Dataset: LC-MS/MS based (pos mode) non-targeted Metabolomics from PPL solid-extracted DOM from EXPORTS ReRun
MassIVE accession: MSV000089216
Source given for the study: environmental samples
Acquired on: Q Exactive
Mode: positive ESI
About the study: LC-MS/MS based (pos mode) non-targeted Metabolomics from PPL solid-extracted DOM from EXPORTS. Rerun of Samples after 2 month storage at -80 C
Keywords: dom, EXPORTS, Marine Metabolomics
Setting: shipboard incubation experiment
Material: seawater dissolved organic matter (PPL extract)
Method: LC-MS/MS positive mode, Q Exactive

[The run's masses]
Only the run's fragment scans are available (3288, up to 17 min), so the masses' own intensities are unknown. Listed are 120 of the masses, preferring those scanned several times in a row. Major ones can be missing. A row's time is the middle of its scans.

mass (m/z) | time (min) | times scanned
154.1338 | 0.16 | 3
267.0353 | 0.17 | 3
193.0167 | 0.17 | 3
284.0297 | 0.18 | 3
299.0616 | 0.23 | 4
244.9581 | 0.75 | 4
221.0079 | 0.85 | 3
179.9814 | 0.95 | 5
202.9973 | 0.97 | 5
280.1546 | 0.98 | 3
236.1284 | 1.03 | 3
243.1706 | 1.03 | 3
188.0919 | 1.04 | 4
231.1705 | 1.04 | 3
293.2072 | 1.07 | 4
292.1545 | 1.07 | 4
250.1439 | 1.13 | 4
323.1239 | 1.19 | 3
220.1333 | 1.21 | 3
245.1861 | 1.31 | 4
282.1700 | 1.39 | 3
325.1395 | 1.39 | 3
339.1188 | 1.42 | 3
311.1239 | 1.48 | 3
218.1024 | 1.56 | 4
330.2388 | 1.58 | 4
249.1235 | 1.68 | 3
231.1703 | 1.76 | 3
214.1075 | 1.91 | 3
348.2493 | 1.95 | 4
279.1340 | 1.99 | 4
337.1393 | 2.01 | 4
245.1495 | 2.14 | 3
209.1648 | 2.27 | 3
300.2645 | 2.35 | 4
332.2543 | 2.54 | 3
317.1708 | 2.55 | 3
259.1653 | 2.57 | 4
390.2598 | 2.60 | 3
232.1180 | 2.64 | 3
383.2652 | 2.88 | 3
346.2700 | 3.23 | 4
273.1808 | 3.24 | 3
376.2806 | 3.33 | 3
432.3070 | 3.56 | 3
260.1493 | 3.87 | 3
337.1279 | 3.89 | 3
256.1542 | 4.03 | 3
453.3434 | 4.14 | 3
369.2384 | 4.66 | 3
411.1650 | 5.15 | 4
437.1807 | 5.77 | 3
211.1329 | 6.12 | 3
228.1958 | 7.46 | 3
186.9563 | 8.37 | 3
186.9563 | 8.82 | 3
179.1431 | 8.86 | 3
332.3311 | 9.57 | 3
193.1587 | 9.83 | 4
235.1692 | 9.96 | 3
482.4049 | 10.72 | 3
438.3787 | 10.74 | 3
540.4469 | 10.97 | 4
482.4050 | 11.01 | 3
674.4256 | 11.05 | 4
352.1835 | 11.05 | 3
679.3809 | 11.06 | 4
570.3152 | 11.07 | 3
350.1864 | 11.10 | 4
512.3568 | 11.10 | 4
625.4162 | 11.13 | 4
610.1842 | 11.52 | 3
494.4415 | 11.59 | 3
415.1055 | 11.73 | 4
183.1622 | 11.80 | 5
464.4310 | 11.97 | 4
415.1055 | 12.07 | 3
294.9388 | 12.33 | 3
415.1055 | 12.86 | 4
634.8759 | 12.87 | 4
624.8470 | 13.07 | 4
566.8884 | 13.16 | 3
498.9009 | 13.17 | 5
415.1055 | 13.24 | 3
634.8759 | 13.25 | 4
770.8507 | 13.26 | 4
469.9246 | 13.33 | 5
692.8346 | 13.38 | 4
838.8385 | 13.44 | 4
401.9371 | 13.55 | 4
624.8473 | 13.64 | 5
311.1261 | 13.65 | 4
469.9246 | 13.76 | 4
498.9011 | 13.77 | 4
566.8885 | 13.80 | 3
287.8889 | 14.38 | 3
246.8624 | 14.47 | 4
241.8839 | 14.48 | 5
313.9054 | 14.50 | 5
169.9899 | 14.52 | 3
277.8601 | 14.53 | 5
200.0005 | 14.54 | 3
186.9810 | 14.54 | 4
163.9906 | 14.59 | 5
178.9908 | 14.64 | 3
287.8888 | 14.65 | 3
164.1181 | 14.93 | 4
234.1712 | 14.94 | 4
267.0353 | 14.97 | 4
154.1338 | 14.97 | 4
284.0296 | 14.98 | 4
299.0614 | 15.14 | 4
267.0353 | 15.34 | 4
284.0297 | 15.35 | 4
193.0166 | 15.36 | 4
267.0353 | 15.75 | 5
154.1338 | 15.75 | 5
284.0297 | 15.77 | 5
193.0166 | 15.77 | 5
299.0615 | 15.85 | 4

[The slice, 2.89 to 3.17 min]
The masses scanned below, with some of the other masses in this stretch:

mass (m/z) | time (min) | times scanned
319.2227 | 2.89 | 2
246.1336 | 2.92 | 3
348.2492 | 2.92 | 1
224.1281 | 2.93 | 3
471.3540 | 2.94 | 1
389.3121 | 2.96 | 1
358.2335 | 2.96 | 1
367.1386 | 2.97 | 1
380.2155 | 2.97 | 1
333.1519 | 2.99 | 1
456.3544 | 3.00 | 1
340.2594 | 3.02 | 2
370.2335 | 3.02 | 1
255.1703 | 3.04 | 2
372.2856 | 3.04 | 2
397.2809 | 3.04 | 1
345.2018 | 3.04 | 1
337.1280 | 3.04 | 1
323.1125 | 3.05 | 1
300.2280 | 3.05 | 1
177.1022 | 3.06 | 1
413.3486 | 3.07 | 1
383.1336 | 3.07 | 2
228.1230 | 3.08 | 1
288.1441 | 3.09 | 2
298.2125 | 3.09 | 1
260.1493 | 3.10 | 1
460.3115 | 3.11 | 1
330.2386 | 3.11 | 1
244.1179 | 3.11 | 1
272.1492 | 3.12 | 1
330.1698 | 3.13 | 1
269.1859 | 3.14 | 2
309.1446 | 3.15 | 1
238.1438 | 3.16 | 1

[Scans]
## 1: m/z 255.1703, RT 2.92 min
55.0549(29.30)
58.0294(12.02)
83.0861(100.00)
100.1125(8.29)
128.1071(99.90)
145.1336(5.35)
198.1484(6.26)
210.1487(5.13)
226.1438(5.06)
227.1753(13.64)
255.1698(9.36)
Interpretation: Ion formula C13H23N2O3+; adduct and structure open.
Fragment ions:
- 255.1698 precursor
- 227.1753 C12H23N2O2+ loss of CO
- 226.1438 C12H20NO3+ loss of CH3N
- 210.1487 C12H20NO2+ loss of CH3NO
- 145.1336 C7H17N2O+
- 128.1071 C7H14NO+
- 100.1125 C6H14N+
- 83.0861 C6H11+
- 58.0294 C2H4NO+
- 55.0549 C4H7+

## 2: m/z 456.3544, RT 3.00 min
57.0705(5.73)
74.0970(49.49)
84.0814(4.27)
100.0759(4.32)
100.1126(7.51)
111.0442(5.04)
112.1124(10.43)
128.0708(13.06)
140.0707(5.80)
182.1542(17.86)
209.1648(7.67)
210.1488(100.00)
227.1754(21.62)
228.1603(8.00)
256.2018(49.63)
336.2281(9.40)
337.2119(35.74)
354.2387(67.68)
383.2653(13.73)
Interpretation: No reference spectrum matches. No formula scored well. Small ions: 140.0707 C7H10NO2+, 128.0708 C6H10NO2+, 112.1124 C7H14N+, 111.0442 C6H7O2+, 100.1126 C6H14N+, 74.0970 C4H12N+, 57.0705 C4H9+.

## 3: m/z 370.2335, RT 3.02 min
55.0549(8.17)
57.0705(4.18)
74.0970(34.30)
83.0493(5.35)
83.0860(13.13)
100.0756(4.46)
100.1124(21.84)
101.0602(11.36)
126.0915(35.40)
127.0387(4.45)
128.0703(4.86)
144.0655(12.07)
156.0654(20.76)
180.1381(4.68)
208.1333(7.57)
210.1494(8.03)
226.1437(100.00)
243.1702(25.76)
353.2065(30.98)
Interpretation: Ion formula C18H32N3O5+; adduct and structure open.
Fragment ions:
- 243.1702 C12H23N2O3+
- 226.1437 C12H20NO3+
- 210.1494 C12H20NO2+
- 208.1333 C12H18NO2+
- 180.1381 C11H18NO+
- 156.0654 C7H10NO3+
- 144.0655 C6H10NO3+
- 128.0703 C6H10NO2+
- 127.0387 C6H7O3+
- 126.0915 C7H12NO+
- 101.0602 C5H9O2+
- 100.1124 C6H14N+
- 100.0756 C5H10NO+
- 83.0860 C6H11+
- 83.0493 C5H7O+
- 74.0970 C4H12N+
- 57.0705 C4H9+
- 55.0549 C4H7+

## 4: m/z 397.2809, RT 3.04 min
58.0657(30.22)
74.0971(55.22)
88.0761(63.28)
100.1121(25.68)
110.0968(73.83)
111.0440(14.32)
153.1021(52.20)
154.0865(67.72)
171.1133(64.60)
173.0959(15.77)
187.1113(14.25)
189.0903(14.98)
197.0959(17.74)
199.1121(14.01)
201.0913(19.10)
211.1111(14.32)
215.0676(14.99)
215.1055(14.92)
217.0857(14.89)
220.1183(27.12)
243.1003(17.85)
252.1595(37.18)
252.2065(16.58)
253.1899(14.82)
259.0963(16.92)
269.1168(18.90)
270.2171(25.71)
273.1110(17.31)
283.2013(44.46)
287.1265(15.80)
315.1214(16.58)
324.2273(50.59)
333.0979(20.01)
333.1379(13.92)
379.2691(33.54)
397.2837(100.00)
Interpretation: Best ion formula, uncertain: C20H37N4O4+.
Fragment ions:
- 397.2837 precursor
- 252.1595 C14H22NO3+
- 217.0857 C13H13O3+
- 215.1055 C12H13N3O+•
- 211.1111 C13H13N3+•
- 201.0913 C13H13O2+
- 199.1121 C14H15O+
- 197.0959 C14H13O+
- 189.0903 C10H11N3O+•
- 187.1113 C13H15O+
- 173.0959 C12H13O+
- 171.1133 C8H15N2O2+
- 154.0865 C8H12NO2+
- 153.1021 C8H13N2O+
- 111.0440 C6H7O2+
- 110.0968 C7H12N+
- 100.1121 C6H14N+
- 88.0761 C4H10NO+
- 74.0971 C4H12N+
- 58.0657 C3H8N+

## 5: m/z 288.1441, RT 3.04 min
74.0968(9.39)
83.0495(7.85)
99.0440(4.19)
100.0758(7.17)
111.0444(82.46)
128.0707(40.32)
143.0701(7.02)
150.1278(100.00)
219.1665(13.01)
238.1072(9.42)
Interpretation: Best ion formula, uncertain: C13H22NO6+.
Fragment ions:
- 238.1072 C12H16NO4+
- 150.1278 C10H16N+
- 143.0701 C7H11O3+
- 128.0707 C6H10NO2+
- 111.0444 C6H7O2+
- 100.0758 C5H10NO+
- 99.0440 C5H7O2+
- 83.0495 C5H7O+
- 74.0968 C4H12N+
Possible structures for C13H21NO6 [M+H]+ (probability):
- CC(C)(C)OC(=O)NCC1CC(=O)CC(CC(=O)O)O1: 17%
- not listed: 83%

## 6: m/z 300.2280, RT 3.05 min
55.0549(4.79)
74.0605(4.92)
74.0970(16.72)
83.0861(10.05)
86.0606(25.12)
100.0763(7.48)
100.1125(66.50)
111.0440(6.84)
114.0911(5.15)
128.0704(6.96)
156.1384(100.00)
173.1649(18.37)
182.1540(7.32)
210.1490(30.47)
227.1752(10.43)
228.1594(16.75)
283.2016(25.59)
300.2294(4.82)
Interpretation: Ion C15H30N3O3+, likely [M+H]+ of C15H29N3O3; structure open.
Fragment ions:
- 300.2294 precursor
- 283.2016 C15H27N2O3+ loss of NH3
- 228.1594 C12H22NO3+ loss of C3H8N2
- 227.1752 C12H23N2O2+ loss of C3H7NO
- 210.1490 C12H20NO2+ loss of C3H10N2O
- 182.1540 C11H20NO+
- 173.1649 C9H21N2O+
- 156.1384 C9H18NO+
- 128.0704 C6H10NO2+
- 114.0911 C6H12NO+
- 111.0440 C6H7O2+
- 100.1125 C6H14N+
- 100.0763 C5H10NO+
- 86.0606 C4H8NO+
- 83.0861 C6H11+
- 74.0970 C4H12N+
- 74.0605 C3H8NO+
- 55.0549 C4H7+

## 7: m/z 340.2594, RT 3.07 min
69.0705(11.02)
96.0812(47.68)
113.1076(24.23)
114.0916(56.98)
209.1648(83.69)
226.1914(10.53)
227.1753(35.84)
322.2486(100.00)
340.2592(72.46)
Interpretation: Ion formula C18H34N3O3+; adduct and structure open. Likely class: Lactams.
Fragment ions:
- 340.2592 precursor
- 227.1753 C12H23N2O2+
- 226.1914 C12H24N3O+
- 209.1648 C12H21N2O+
- 114.0916 C6H12NO+
- 113.1076 C6H13N2+
- 96.0812 C6H10N+
- 69.0705 C5H9+

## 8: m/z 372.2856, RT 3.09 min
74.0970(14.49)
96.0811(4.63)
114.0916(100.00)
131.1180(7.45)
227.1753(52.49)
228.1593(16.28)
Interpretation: Ion C19H38N3O4+, likely [M+H]+ of C19H37N3O4; structure open.
Fragment ions:
- 228.1593 C12H22NO3+
- 227.1753 C12H23N2O2+
- 131.1180 C6H15N2O+
- 114.0916 C6H12NO+
- 96.0811 C6H10N+
- 74.0970 C4H12N+

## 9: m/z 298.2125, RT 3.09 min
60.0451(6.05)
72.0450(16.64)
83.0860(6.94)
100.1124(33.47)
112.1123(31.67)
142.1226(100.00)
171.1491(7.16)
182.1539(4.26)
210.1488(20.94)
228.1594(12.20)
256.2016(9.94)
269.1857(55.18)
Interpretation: Ion C15H28N3O3+, likely [M+H]+ of C15H27N3O3; structure open. A better scan would help confirm this.
Fragment ions:
- 269.1857 C14H25N2O3+ loss of CH3N
- 256.2016 C13H26N3O2+ loss of C2H2O
- 228.1594 C12H22NO3+ loss of C3H6N2
- 210.1488 C12H20NO2+ loss of C3H8N2O
- 182.1539 C11H20NO+
- 171.1491 C9H19N2O+
- 142.1226 C8H16NO+
- 112.1123 C7H14N+
- 100.1124 C6H14N+
- 83.0860 C6H11+
- 72.0450 C3H6NO+
- 60.0451 C2H6NO+

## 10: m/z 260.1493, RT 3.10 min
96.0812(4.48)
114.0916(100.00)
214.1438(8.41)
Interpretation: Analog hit: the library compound | CCCCC(=O)NCCCCCC(=O)O | [M+H]+ | delta +43.9898 | +CO2. That gives C12H21NO5 ([M+H]+). Suggests a carboxyl group added. Treat the relationship as a lead only.
Fragment ions:
- 114.0916 C6H12NO+
- 96.0812 C6H10N+

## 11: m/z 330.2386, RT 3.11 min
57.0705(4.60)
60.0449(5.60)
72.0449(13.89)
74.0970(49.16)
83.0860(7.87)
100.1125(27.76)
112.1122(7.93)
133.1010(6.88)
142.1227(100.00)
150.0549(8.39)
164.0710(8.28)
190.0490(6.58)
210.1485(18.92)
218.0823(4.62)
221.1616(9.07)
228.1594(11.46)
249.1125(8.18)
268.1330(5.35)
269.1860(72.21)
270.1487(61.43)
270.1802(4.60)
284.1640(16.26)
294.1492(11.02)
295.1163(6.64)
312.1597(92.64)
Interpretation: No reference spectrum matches. No formula scored well. Small ions: 142.1227 C8H16NO+, 112.1122 C7H14N+, 100.1125 C6H14N+, 83.0860 C6H11+, 74.0970 C4H12N+, 72.0449 C3H6NO+, 60.0449 C2H6NO+.

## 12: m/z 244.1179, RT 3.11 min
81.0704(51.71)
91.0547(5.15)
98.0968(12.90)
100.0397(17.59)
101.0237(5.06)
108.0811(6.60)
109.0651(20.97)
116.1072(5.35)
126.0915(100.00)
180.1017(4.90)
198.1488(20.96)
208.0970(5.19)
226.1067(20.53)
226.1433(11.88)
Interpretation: Ion formula C11H18NO5+; adduct and structure open.
Fragment ions:
- 208.0970 C11H14NO3+ loss of 2 H2O
- 180.1017 C10H14NO2+ loss of CH2O2 + H2O
- 126.0915 C7H12NO+
- 116.1072 C6H14NO+
- 109.0651 C7H9O+
- 108.0811 C7H10N+
- 101.0237 C4H5O3+
- 100.0397 C4H6NO2+
- 98.0968 C6H12N+
- 91.0547 C7H7+
- 81.0704 C6H9+

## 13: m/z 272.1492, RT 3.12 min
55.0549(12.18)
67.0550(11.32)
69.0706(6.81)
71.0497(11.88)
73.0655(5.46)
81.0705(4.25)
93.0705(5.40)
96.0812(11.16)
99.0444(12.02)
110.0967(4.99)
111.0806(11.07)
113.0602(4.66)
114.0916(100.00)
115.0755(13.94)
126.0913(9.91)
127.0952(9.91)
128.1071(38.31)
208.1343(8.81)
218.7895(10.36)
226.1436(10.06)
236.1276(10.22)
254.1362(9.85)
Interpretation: Ion C13H22NO5+, likely [M+H]+ of C13H21NO5; structure open.
Fragment ions:
- 226.1436 C12H20NO3+ loss of CH2O2
- 208.1343 C12H18NO2+ loss of CH2O2 + H2O
- 128.1071 C7H14NO+
- 126.0913 C7H12NO+
- 115.0755 C6H11O2+
- 114.0916 C6H12NO+
- 113.0602 C6H9O2+
- 111.0806 C7H11O+
- 110.0967 C7H12N+
- 99.0444 C5H7O2+
- 96.0812 C6H10N+
- 93.0705 C7H9+
- 81.0705 C6H9+
- 73.0655 C4H9O+
- 71.0497 C4H7O+
- 69.0706 C5H9+
- 67.0550 C5H7+
- 55.0549 C4H7+

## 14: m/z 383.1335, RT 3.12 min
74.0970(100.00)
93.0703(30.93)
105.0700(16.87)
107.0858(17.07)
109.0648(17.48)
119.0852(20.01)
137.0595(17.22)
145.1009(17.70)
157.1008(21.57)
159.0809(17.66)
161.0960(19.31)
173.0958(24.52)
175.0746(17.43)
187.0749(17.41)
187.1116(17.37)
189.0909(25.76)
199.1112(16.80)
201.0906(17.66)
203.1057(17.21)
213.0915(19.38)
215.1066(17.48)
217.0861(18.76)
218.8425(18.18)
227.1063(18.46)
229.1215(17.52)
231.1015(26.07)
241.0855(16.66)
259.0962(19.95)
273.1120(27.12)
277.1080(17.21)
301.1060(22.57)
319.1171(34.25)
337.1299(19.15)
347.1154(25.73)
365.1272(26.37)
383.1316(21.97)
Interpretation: Ion C18H23O9+, likely [M+H]+ of C18H22O9; structure open.
Fragment ions:
- 383.1316 precursor
- 337.1299 C17H21O7+ loss of CH2O2
- 277.1080 C15H17O5+
- 273.1120 C16H17O4+
- 231.1015 C14H15O3+
- 227.1063 C15H15O2+
- 217.0861 C13H13O3+
- 215.1066 C14H15O2+
- 213.0915 C14H13O2+
- 201.0906 C13H13O2+
- 189.0909 C12H13O2+
- 187.1116 C13H15O+
- 187.0749 C12H11O2+
- 173.0958 C12H13O+
- 161.0960 C11H13O+
- 159.0809 C11H11O+
- 157.1008 C12H13+
- 145.1009 C11H13+
- 137.0595 C8H9O2+
- 119.0852 C9H11+
- 109.0648 C7H9O+
- 107.0858 C8H11+
- 105.0700 C8H9+
- 93.0703 C7H9+

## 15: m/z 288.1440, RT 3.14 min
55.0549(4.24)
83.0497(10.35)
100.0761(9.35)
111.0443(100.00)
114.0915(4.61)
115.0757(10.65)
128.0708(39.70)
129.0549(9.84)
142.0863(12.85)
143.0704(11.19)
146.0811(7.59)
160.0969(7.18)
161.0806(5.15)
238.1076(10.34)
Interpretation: Ion C13H22NO6+, likely [M+H]+ of C13H21NO6; structure open.
Fragment ions:
- 238.1076 C12H16NO4+
- 161.0806 C7H13O4+
- 160.0969 C7H14NO3+
- 146.0811 C6H12NO3+
- 143.0704 C7H11O3+
- 142.0863 C7H12NO2+
- 129.0549 C6H9O3+
- 128.0708 C6H10NO2+
- 115.0757 C6H11O2+
- 114.0915 C6H12NO+
- 111.0443 C6H7O2+
- 100.0761 C5H10NO+
- 83.0497 C5H7O+
- 55.0549 C4H7+

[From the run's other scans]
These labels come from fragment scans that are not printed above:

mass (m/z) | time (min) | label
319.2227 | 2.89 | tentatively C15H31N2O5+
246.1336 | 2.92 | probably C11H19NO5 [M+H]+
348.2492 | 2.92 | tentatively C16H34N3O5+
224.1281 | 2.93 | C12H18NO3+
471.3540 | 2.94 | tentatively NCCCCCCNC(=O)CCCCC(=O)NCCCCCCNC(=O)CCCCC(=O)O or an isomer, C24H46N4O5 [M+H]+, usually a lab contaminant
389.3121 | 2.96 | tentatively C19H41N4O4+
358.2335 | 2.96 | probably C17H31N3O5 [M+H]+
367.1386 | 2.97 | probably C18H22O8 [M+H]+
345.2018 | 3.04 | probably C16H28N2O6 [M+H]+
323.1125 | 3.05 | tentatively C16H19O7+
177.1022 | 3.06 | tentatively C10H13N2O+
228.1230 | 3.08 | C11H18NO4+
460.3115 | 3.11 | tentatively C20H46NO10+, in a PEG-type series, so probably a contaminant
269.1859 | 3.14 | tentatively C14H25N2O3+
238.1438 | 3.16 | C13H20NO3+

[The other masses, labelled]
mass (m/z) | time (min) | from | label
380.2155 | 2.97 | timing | probably [M+Na]+ of the molecule that gives 358.2335 (C17H31N3O5)
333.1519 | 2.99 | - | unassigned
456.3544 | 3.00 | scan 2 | unassigned
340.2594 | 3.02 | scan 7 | C18H34N3O3+
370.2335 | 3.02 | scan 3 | C18H32N3O5+
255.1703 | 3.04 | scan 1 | C13H23N2O3+
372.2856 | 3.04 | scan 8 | probably C19H37N3O4 [M+H]+
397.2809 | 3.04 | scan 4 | tentatively C20H37N4O4+
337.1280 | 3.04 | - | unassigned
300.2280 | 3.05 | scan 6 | probably C15H29N3O3 [M+H]+
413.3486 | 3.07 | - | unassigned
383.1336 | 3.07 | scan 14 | probably C18H22O9 [M+H]+
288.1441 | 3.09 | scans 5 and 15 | probably C13H21NO6 [M+H]+
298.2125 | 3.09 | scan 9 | probably C15H27N3O3 [M+H]+
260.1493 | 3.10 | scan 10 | probably C12H21NO5 [M+H]+
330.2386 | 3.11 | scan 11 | unassigned
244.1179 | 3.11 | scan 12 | C11H18NO5+
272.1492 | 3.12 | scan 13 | probably C13H21NO5 [M+H]+
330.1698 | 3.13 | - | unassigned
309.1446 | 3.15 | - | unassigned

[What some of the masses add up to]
- At 2.96 min, 2 masses probably come from one molecule, C17H31N3O5: 358.2335 [M+H]+ and 380.2155 [M+Na]+.